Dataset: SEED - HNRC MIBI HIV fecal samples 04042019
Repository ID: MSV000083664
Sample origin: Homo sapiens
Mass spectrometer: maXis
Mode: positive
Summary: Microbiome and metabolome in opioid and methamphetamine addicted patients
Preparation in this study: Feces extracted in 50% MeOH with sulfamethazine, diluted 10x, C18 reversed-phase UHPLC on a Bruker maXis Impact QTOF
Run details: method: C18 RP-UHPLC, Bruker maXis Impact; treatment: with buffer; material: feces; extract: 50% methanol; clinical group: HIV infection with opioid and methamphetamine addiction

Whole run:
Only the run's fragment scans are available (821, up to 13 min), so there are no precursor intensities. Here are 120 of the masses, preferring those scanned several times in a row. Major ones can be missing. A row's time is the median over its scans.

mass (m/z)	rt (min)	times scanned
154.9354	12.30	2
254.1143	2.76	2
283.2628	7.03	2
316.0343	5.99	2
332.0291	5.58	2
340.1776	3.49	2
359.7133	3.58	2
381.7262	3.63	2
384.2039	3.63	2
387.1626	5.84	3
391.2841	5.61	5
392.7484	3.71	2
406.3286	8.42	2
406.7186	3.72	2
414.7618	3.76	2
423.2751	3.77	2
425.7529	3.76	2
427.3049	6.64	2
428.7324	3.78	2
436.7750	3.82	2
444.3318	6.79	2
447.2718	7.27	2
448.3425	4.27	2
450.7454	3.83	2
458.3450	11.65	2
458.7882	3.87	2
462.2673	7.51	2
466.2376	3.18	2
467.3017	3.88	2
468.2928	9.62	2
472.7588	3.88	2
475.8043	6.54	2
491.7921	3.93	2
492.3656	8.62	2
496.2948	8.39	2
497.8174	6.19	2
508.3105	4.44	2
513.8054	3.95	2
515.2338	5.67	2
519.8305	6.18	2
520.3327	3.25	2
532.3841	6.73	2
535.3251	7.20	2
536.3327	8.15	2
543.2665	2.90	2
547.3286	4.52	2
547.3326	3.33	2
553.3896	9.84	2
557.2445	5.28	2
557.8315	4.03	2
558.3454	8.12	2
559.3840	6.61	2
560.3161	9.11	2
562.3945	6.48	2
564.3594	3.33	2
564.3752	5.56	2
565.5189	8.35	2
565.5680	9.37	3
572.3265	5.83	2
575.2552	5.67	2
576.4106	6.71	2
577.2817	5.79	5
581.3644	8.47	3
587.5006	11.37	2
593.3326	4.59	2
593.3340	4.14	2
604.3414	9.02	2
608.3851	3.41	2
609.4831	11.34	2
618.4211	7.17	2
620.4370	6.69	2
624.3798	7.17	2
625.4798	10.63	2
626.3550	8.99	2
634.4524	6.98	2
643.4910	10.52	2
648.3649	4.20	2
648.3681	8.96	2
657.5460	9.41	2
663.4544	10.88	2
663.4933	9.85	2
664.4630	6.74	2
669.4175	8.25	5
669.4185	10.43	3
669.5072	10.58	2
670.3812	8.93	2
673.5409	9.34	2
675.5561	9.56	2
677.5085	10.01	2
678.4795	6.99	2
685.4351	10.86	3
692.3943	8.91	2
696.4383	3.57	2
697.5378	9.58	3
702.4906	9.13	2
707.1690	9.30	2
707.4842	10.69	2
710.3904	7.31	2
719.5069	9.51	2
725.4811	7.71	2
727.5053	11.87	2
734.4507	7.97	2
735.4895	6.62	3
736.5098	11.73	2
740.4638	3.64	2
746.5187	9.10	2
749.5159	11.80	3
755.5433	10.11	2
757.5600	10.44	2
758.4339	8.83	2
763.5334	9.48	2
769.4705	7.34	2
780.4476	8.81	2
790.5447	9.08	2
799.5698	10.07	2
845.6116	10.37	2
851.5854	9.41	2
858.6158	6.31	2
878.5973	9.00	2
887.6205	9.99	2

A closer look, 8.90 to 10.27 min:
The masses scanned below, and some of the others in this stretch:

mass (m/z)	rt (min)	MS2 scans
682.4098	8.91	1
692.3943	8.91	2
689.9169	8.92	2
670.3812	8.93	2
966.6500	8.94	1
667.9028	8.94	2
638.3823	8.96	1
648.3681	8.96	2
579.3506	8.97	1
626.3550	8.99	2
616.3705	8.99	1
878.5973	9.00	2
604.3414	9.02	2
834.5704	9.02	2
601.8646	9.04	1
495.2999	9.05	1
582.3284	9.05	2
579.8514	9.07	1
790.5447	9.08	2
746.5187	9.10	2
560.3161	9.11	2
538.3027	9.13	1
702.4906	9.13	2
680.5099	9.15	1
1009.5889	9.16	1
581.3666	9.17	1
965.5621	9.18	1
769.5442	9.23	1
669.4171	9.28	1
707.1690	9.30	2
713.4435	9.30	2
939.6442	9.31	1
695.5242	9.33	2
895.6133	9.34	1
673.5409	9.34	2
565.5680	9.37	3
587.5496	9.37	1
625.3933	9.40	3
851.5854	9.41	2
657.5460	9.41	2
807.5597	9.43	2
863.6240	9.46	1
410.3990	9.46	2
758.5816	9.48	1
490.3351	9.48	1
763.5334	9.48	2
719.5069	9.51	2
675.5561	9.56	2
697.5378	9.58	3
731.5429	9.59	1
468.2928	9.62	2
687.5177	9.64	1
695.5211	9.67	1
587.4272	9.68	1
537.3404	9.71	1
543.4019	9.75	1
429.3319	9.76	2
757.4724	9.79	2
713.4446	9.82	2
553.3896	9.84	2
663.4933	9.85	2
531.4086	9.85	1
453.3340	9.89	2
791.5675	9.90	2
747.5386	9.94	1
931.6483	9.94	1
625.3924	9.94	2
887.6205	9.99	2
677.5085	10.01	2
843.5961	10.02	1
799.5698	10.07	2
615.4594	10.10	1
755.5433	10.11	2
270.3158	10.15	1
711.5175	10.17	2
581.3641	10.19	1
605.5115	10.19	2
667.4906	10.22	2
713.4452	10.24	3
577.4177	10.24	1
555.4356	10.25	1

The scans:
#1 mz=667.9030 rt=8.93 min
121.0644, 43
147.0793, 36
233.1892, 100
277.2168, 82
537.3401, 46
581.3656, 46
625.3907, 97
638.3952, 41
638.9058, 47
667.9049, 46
Small ions: 121.0644 C8H9O+.

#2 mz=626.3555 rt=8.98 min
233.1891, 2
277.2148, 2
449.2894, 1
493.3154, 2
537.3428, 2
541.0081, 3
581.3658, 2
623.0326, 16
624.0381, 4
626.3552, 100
Best ion formula, uncertain: C32H52NO11+. A better scan would help confirm this.

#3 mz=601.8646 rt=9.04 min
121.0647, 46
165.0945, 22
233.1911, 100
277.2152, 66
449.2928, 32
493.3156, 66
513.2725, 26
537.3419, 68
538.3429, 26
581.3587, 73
Small ions: 121.0647 C8H9O+.

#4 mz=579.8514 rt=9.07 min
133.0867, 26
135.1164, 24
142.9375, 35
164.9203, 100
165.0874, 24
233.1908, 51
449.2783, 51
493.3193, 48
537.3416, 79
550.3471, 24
Small ions: 135.1164 C10H15+.

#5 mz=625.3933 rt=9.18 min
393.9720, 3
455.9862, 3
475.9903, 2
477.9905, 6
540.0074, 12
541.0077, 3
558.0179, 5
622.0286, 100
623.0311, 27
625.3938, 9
Best ion formula, uncertain: C32H58NaO10+. Another ion of the same compound would help confirm this. Some main peaks are unassigned, so the spectrum may be mixed.

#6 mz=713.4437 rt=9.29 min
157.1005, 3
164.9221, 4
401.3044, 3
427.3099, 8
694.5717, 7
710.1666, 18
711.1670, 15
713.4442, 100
Best ion formula, uncertain: C36H66NaO12+. Another ion of the same compound would help confirm this.

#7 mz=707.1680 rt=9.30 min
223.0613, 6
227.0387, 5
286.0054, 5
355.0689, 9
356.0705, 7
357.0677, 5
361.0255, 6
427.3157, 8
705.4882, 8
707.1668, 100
Reads as siloxane background ion. A better scan would help confirm this. Confidence 0.93.

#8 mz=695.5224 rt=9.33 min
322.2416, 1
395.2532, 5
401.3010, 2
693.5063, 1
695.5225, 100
Fragment formulas: 401.3010 C24H42NaO3+, 395.2532 C24H36NaO3+. Best ion formula, uncertain: C42H72NaO6+. Confidence 0.90.
Structure candidates for C42H72O6 [M+Na]+, most likely first:
- 7% CCCCCCCCC=CCCCCCCCC(=O)OC1CCC2(C)C(C1)CC(O)C1C2CC(O)C2(C)C(C(C)CCC(=O)O)CCC12
- 6% CCCCCCCCC=CCCCCCCCC(=O)OC1CC2C(CCC3CC(O)CC(O)C32C)C2CCC(C(C)CCC(=O)O)C12C (in silico)
- 3% CCCCCCCCC=CCCCCCCCC(=O)OC1CC2C(CCC3CC(O)CCC32C)C2C(O)CC(C(C)CCC(=O)O)C12C (in silico)
- 84% something else

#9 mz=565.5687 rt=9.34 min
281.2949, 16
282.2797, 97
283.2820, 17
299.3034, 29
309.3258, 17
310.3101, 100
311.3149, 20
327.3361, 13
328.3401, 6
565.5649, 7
Best ion formula, uncertain: C36H73N2O2+. This spectrum alone may not be enough to confirm it. Confidence 0.69.
Structure candidates for C36H72N2O2 [M+H]+, most likely first:
- 10% N-[2-(hexadecanoylamino)ethyl]octadecanamide, CCCCCCCCCCCCCCCCCC(=O)NCCNC(=O)CCCCCCCCCCCCCCC
- 4% CCCCCCCCCCCCCCCC(=O)NCCN(CC)C(=O)CCCCCCCCCCCCCCC (in silico)
- 86% something else

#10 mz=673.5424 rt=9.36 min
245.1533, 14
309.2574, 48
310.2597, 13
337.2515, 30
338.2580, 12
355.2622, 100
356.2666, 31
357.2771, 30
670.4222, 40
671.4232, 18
Peaks explained: 357.2771 C24H37O2+, 355.2622 C24H35O2+, 337.2515 C24H33O+, 309.2574 C23H33+, 245.1533 C16H21O2+. Likely formula C42H72O6 ([M+H]+, ion C42H73O6+). Confidence 0.93. Class: Steroids and steroid derivatives.
Structure candidates for C42H72O6 [M+H]+, most likely first:
- 9% CCCCCCC(O)CCCCCCCCCCC(=O)OC1CCC2(C)C(CCC3C2CC(=O)C2(C)C(C(C)CCC(=O)O)CCC32)C1 (in silico)
- 7% CCCCCCCCC=CCCCCCCCC(=O)OC1CCC2(C)C(C1)CC(O)C1C2CC(O)C2(C)C(C(C)CCC(=O)O)CCC12
- 84% something else

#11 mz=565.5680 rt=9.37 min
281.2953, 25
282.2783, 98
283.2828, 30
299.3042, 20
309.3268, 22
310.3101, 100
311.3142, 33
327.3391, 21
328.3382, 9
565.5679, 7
Assigned ions: 310.3101 C20H40NO+, 282.2783 C18H36NO+, 281.2953 C18H37N2+. Likely N-[2-(hexadecanoylamino)ethyl]octadecanamide, CCCCCCCCCCCCCCCCCC(=O)NCCNC(=O)CCCCCCCCCCCCCCC or a close isomer (C36H72N2O2, [M+H]+). Confidence 0.73. Class: Fatty Acyls.

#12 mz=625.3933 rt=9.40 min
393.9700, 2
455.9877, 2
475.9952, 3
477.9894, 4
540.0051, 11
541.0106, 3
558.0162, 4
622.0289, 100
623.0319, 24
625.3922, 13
Best ion formula, uncertain: C32H58NaO10+. Another ion of the same compound would help confirm this. Some main peaks are unassigned, so the spectrum may be mixed.

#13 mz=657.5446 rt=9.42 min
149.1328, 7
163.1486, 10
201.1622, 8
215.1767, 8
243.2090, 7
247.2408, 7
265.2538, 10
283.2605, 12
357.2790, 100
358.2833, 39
Likely formula C42H72O5 ([M+H]+, ion C42H73O5+). Confidence 0.80. Class: Steroids and steroid derivatives. A better scan would help confirm this.
Structure candidates for C42H72O5 [M+H]+, most likely first:
- 23% CCCCCCCCC=CCCCCCCCC(=O)OC1CCC2(C)C(CCC3C2CC(O)C2(C)C(C(C)CCC(=O)O)CCC32)C1
- 6% CCCCCCCCC=CCCCCCCCC(=O)OC1CCC2(C)C(C1)CC(O)C1C2CCC2(C)C(C(C)CCC(=O)O)CCC12 (in silico)
- 3% CCCCCCCCC=CCCCCCCCC(=O)OC1CC2CC(O)CCC2(C)C2CCC3(C)C(C(C)CCC(=O)O)CCC3C12
- 68% something else

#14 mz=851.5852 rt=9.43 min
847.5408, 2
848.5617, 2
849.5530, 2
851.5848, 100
The ion is C46H84NaO12+. Another ion of the same compound would help confirm this.

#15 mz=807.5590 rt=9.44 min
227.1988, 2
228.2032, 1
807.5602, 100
Likely CCCCCCCCCCCC(=O)OCCOCCOCCOCCOCCOCCOCCOCCOCCOc1ccc(CCCCCCCC)cc1 or a close isomer (C44H80O11, [M+Na]+). Another ion of the same compound would help confirm this. Confidence 0.70.

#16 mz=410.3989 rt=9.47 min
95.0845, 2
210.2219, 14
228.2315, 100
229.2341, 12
Peaks explained: 228.2315 C14H30NO+, 210.2219 C14H28N+. The ion is C26H52NO2+. Confidence 0.97.

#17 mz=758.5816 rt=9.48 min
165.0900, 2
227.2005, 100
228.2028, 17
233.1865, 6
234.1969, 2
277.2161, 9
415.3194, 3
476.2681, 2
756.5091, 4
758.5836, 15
Assigned ions: 277.2161 C18H29O2+, 227.2005 C14H27O2+. Likely CCCCCCCCCCCC(=O)OCCOCCOCCOCCOCCOCCOCCOCCOc1ccc(CCCCCCCC)cc1 or a close isomer (C42H76O10, [M+NH4]+). Confidence 0.77.

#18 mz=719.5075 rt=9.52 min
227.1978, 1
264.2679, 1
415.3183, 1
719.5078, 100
The ion is C40H72NaO9+. Another ion of the same compound would help confirm this.

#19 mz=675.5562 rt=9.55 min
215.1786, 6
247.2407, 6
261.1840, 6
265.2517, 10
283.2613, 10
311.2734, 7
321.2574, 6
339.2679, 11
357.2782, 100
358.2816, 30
The ion is C42H75O6+. Confidence 0.90. Class: Steroids and steroid derivatives.

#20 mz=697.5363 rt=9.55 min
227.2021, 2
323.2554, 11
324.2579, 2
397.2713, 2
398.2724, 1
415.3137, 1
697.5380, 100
Fragments: 397.2713 C24H38NaO3+, 323.2554 C18H36NaO3+. Likely formula C42H74O6 ([M+Na]+, ion C42H74NaO6+). Confidence 0.79. Class: Steroids and steroid derivatives.
Structure candidates for C42H74O6 [M+Na]+, most likely first:
- 14% CCCCCCC(O)CCCCCCCCCCC(=O)OC1CCC2(C)C(CCC3C2CC(O)C2(C)C(C(C)CCC(=O)O)CCC32)C1 (in silico)
- 4% CCCCCCC(O)CCCCCCCCCCC(=O)OC1CCC2(C)C(C1)CC(O)C1C2CCC2(C)C(C(C)CCC(=O)O)CCC12 (in silico)
- 82% something else

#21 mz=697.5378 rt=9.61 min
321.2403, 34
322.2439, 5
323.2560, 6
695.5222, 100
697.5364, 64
Best ion formula, uncertain: C42H74NaO6+.

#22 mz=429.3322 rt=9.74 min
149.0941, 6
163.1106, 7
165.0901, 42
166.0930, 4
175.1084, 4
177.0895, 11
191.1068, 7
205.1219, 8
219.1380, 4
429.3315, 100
Candidate ion formulas, none certain: C23H45N2O5+ 0.30.

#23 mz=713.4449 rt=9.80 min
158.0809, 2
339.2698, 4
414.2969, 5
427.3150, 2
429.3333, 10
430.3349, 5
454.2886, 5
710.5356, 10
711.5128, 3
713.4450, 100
Best ion formula, uncertain: C36H66NaO12+. Another ion of the same compound would help confirm this.

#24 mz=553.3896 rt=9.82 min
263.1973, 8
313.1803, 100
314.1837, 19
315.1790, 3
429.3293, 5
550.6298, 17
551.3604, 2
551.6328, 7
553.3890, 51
Assigned product ions: 313.1803 C15H30NaO3S+, 263.1973 C15H28NaO2+. Best ion formula, uncertain: C30H58NaO5S+. Confidence 0.71.
Structure candidates for C30H58O5S [M+Na]+, most likely first:
- 37% Didodecyl 3,3'-sulphinylbispropionate, CCCCCCCCCCCCOC(=O)CC[S+]([O-])CCC(=O)OCCCCCCCCCCCC
- 63% something else

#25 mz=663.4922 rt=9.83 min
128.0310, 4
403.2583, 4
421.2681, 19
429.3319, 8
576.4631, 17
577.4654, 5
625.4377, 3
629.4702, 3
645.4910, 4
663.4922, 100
The ion is C36H68N2NaO7+. A better scan would help confirm this.

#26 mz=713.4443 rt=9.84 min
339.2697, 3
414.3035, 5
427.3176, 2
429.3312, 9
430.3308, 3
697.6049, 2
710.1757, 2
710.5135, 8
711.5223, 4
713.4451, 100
Best ion formula, uncertain: C36H66NaO12+. Another ion of the same compound would help confirm this.

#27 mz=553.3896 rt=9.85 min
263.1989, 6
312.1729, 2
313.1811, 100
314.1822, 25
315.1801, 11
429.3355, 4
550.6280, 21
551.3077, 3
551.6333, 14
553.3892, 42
Best ion formula, uncertain: C30H58NaO5S+. Confidence 0.71.
Structure candidates for C30H58O5S [M+Na]+, most likely first:
- 37% Didodecyl 3,3'-sulphinylbispropionate, CCCCCCCCCCCCOC(=O)CC[S+]([O-])CCC(=O)OCCCCCCCCCCCC
- 63% something else

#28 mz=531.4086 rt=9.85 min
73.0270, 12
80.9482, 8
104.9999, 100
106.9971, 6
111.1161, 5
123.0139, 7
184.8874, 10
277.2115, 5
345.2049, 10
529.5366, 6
Likely formula C30H58O5S ([M+H]+, ion C30H59O5S+). A better scan would help confirm this. Confidence 0.84.
Structure candidates for C30H58O5S [M+H]+, most likely first:
- 28% Didodecyl 3,3'-sulphinylbispropionate, CCCCCCCCCCCCOC(=O)CC[S+]([O-])CCC(=O)OCCCCCCCCCCCC
- 6% CCCCCCCCCCCCOC(=O)CCSCCC(=O)OCCCCCCC(O)CCCCC
- 66% something else

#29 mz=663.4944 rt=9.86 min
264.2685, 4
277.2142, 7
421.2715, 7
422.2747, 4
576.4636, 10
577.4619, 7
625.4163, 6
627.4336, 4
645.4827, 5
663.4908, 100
Losses from the precursor: H2O to 645.4827. Best ion formula, uncertain: C36H68N2NaO7+. A better scan would help confirm this.

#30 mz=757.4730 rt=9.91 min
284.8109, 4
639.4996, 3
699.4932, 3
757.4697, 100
Best ion formula, uncertain: C38H70NaO13+. Another ion of the same compound would help confirm this.

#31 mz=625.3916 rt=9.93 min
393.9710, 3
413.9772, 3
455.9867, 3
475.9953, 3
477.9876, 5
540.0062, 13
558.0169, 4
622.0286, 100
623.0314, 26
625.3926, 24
The ion is C32H58NaO10+. Another ion of the same compound would help confirm this. Some main peaks are unassigned, so the spectrum may be mixed.

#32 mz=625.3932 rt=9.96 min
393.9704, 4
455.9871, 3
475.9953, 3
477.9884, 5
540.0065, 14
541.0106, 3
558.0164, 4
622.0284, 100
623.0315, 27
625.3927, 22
Best ion formula, uncertain: C32H58NaO10+. Another ion of the same compound would help confirm this. Some main peaks are unassigned, so the spectrum may be mixed.

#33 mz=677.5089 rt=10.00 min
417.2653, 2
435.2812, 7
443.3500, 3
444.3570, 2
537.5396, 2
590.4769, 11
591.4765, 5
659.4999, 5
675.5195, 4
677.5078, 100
Likely formula C37H70N2O7 ([M+Na]+, ion C37H70N2NaO7+). Confidence 0.92. Class: Carboxylic acids and derivatives. A better scan would help confirm this.
Structure candidates for C37H70N2O7 [M+Na]+, most likely first:
- 43% CC(C)CCCCCCCCCCCC(=O)OC(CCCCCCCCCCCC(C)C)CC(=O)NCC(=O)NC(CO)C(=O)O
- 6% NAGlySer 15:0/17:0, CCCCCCCCCCCCCCC(=O)OC(CCCCCCCC)CCCCCCCC(=O)NCC(=O)NC(CO)C(=O)O
- 4% CCCC(C)CCCCCCCCCC(CC(=O)NCC(=O)NC(CO)C(=O)O)OC(=O)CCCCCCCCCCCC(C)C
- 47% something else

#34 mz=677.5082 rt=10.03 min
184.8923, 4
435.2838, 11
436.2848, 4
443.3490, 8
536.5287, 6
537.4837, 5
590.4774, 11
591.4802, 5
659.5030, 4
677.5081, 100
The ion is C37H70N2NaO7+. A better scan would help confirm this.

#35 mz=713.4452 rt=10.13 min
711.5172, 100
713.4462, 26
Best ion formula, uncertain: C36H66NaO12+. Another ion of the same compound would help confirm this. Some main peaks are unassigned, so the spectrum may be mixed.

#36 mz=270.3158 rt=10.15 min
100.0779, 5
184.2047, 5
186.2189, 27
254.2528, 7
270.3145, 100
The ion is C18H40N+.

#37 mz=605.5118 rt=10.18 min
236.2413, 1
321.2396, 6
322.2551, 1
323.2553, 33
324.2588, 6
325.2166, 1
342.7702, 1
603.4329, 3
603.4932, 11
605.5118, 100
Likely formula C36H70O5 ([M+Na]+, ion C36H70NaO5+). Another ion of the same compound would help confirm this. Confidence 0.85.

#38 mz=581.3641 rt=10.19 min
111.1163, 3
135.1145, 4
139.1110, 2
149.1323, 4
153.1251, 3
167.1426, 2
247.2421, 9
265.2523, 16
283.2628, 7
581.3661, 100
Small ions: 167.1426 C11H19O+, 149.1323 C11H17+, 111.1163 C8H15+. Candidate ion formulas, none certain: C30H54NaO9+ 0.15.

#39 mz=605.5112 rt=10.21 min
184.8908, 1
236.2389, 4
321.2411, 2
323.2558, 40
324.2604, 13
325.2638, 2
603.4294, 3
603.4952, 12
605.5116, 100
Likely formula C36H70O5 ([M+Na]+, ion C36H70NaO5+). Another ion of the same compound would help confirm this. Confidence 0.85.

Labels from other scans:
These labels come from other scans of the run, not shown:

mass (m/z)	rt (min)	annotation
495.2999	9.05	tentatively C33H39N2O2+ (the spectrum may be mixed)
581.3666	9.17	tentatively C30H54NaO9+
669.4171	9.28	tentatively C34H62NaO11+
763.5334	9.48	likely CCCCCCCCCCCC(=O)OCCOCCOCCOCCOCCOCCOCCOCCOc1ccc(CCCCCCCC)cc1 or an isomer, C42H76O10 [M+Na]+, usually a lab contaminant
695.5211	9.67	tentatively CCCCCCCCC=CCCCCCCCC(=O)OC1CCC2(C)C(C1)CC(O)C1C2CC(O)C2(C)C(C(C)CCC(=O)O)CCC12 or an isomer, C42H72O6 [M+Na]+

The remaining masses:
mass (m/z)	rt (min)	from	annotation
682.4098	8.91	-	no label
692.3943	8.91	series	likely an ethoxylated polymer, in a series with steps of C2H4O
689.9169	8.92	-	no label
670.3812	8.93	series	likely an ethoxylated polymer, in a series with steps of C2H4O
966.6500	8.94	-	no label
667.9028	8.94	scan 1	no label
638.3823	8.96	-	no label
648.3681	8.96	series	likely an ethoxylated polymer, in a series with steps of C2H4O
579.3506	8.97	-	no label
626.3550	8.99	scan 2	tentatively C32H52NO11+, in a PEG-type series, so probably a contaminant
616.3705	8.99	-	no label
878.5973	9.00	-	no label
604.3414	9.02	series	likely an ethoxylated polymer, in a series with steps of C2H4O
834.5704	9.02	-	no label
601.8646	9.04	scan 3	no label
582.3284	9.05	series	likely an ethoxylated polymer, in a series with steps of C2H4O
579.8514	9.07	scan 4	no label
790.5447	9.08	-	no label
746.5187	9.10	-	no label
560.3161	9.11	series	likely an ethoxylated polymer, in a series with steps of C2H4O
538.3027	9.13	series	likely an ethoxylated polymer, in a series with steps of C2H4O
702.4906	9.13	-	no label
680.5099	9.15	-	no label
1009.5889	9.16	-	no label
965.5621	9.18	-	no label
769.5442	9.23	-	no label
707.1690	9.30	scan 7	probably a siloxane background ion
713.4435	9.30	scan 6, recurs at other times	tentatively C36H66NaO12+ (perhaps background, or a peak's tail)
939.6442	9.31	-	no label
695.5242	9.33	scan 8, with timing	probably [M+Na]+ of the molecule that gives 673.5409 (C42H72O6)
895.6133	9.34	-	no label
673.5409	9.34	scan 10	probably C42H72O6 [M+H]+
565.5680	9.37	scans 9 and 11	likely N-[2-(hexadecanoylamino)ethyl]octadecanamide or an isomer, C36H72N2O2 [M+H]+, usually a lab contaminant
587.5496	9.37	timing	probably [M+Na]+ of the molecule that gives 565.5680 (likely N-[2-(hexadecanoylamino)ethyl]octadecanamide or an isomer), usually a lab contaminant
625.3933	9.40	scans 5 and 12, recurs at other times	tentatively C32H58NaO10+ (the spectrum may be mixed) (perhaps background, or a peak's tail)
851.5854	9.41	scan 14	probably C46H84NaO12+
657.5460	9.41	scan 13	probably C42H72O5 [M+H]+
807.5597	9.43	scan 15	likely CCCCCCCCCCCC(=O)OCCOCCOCCOCCOCCOCCOCCOCCOCCOc1ccc(CCCCCCCC)cc1 or an isomer, C44H80O11 [M+Na]+, usually a lab contaminant
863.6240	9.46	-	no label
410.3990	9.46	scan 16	C26H52NO2+
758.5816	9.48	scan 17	likely CCCCCCCCCCCC(=O)OCCOCCOCCOCCOCCOCCOCCOCCOc1ccc(CCCCCCCC)cc1 or an isomer, C42H76O10 [M+NH4]+, usually a lab contaminant
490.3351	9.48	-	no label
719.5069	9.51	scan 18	probably C40H72NaO9+
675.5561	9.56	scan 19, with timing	probably [M+H]+ of the molecule that gives 697.5378 (C42H74O6)
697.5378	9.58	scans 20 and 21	probably C42H74O6 [M+Na]+
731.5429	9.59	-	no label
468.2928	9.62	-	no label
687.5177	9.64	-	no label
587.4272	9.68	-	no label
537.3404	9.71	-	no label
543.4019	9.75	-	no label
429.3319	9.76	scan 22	no label
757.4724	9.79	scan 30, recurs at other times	tentatively C38H70NaO13+ (perhaps background, or a peak's tail)
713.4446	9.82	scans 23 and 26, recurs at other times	tentatively C36H66NaO12+ (perhaps background, or a peak's tail)
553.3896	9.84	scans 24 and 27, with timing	probably [M+Na]+ of the molecule that gives 531.4086 (C30H58O5S)
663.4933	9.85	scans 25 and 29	probably C36H68N2NaO7+
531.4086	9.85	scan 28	probably C30H58O5S [M+H]+
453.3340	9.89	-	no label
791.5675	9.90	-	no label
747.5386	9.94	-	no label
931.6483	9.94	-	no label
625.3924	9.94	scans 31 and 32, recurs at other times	probably C32H58NaO10+ (the spectrum may be mixed) (perhaps background, or a peak's tail)
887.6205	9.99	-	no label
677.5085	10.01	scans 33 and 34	probably C37H70N2O7 [M+Na]+
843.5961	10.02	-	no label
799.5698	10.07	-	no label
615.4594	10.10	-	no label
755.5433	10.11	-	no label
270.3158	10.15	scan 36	probably C18H40N+
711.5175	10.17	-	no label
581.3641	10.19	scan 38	no label
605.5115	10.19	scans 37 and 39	probably C36H70O5 [M+Na]+
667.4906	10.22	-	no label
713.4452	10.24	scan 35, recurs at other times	tentatively C36H66NaO12+ (the spectrum may be mixed) (perhaps background, or a peak's tail)
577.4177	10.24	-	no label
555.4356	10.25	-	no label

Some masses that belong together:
- At 9.34 min, 2 masses probably come from one molecule, C42H72O6: 673.5409 [M+H]+ and 695.5242 [M+Na]+.
- At 9.37 min, 2 masses probably come from one molecule, likely N-[2-(hexadecanoylamino)ethyl]octadecanamide or an isomer (C36H72N2O2), usually a lab contaminant: 565.5680 [M+H]+ and 587.5496 [M+Na]+.
- At 9.58 min, 2 masses probably come from one molecule, C42H74O6: 697.5378 [M+Na]+ and 675.5561 [M+H]+.
- At 9.85 min, 2 masses probably come from one molecule, C30H58O5S: 531.4086 [M+H]+ and 553.3896 [M+Na]+.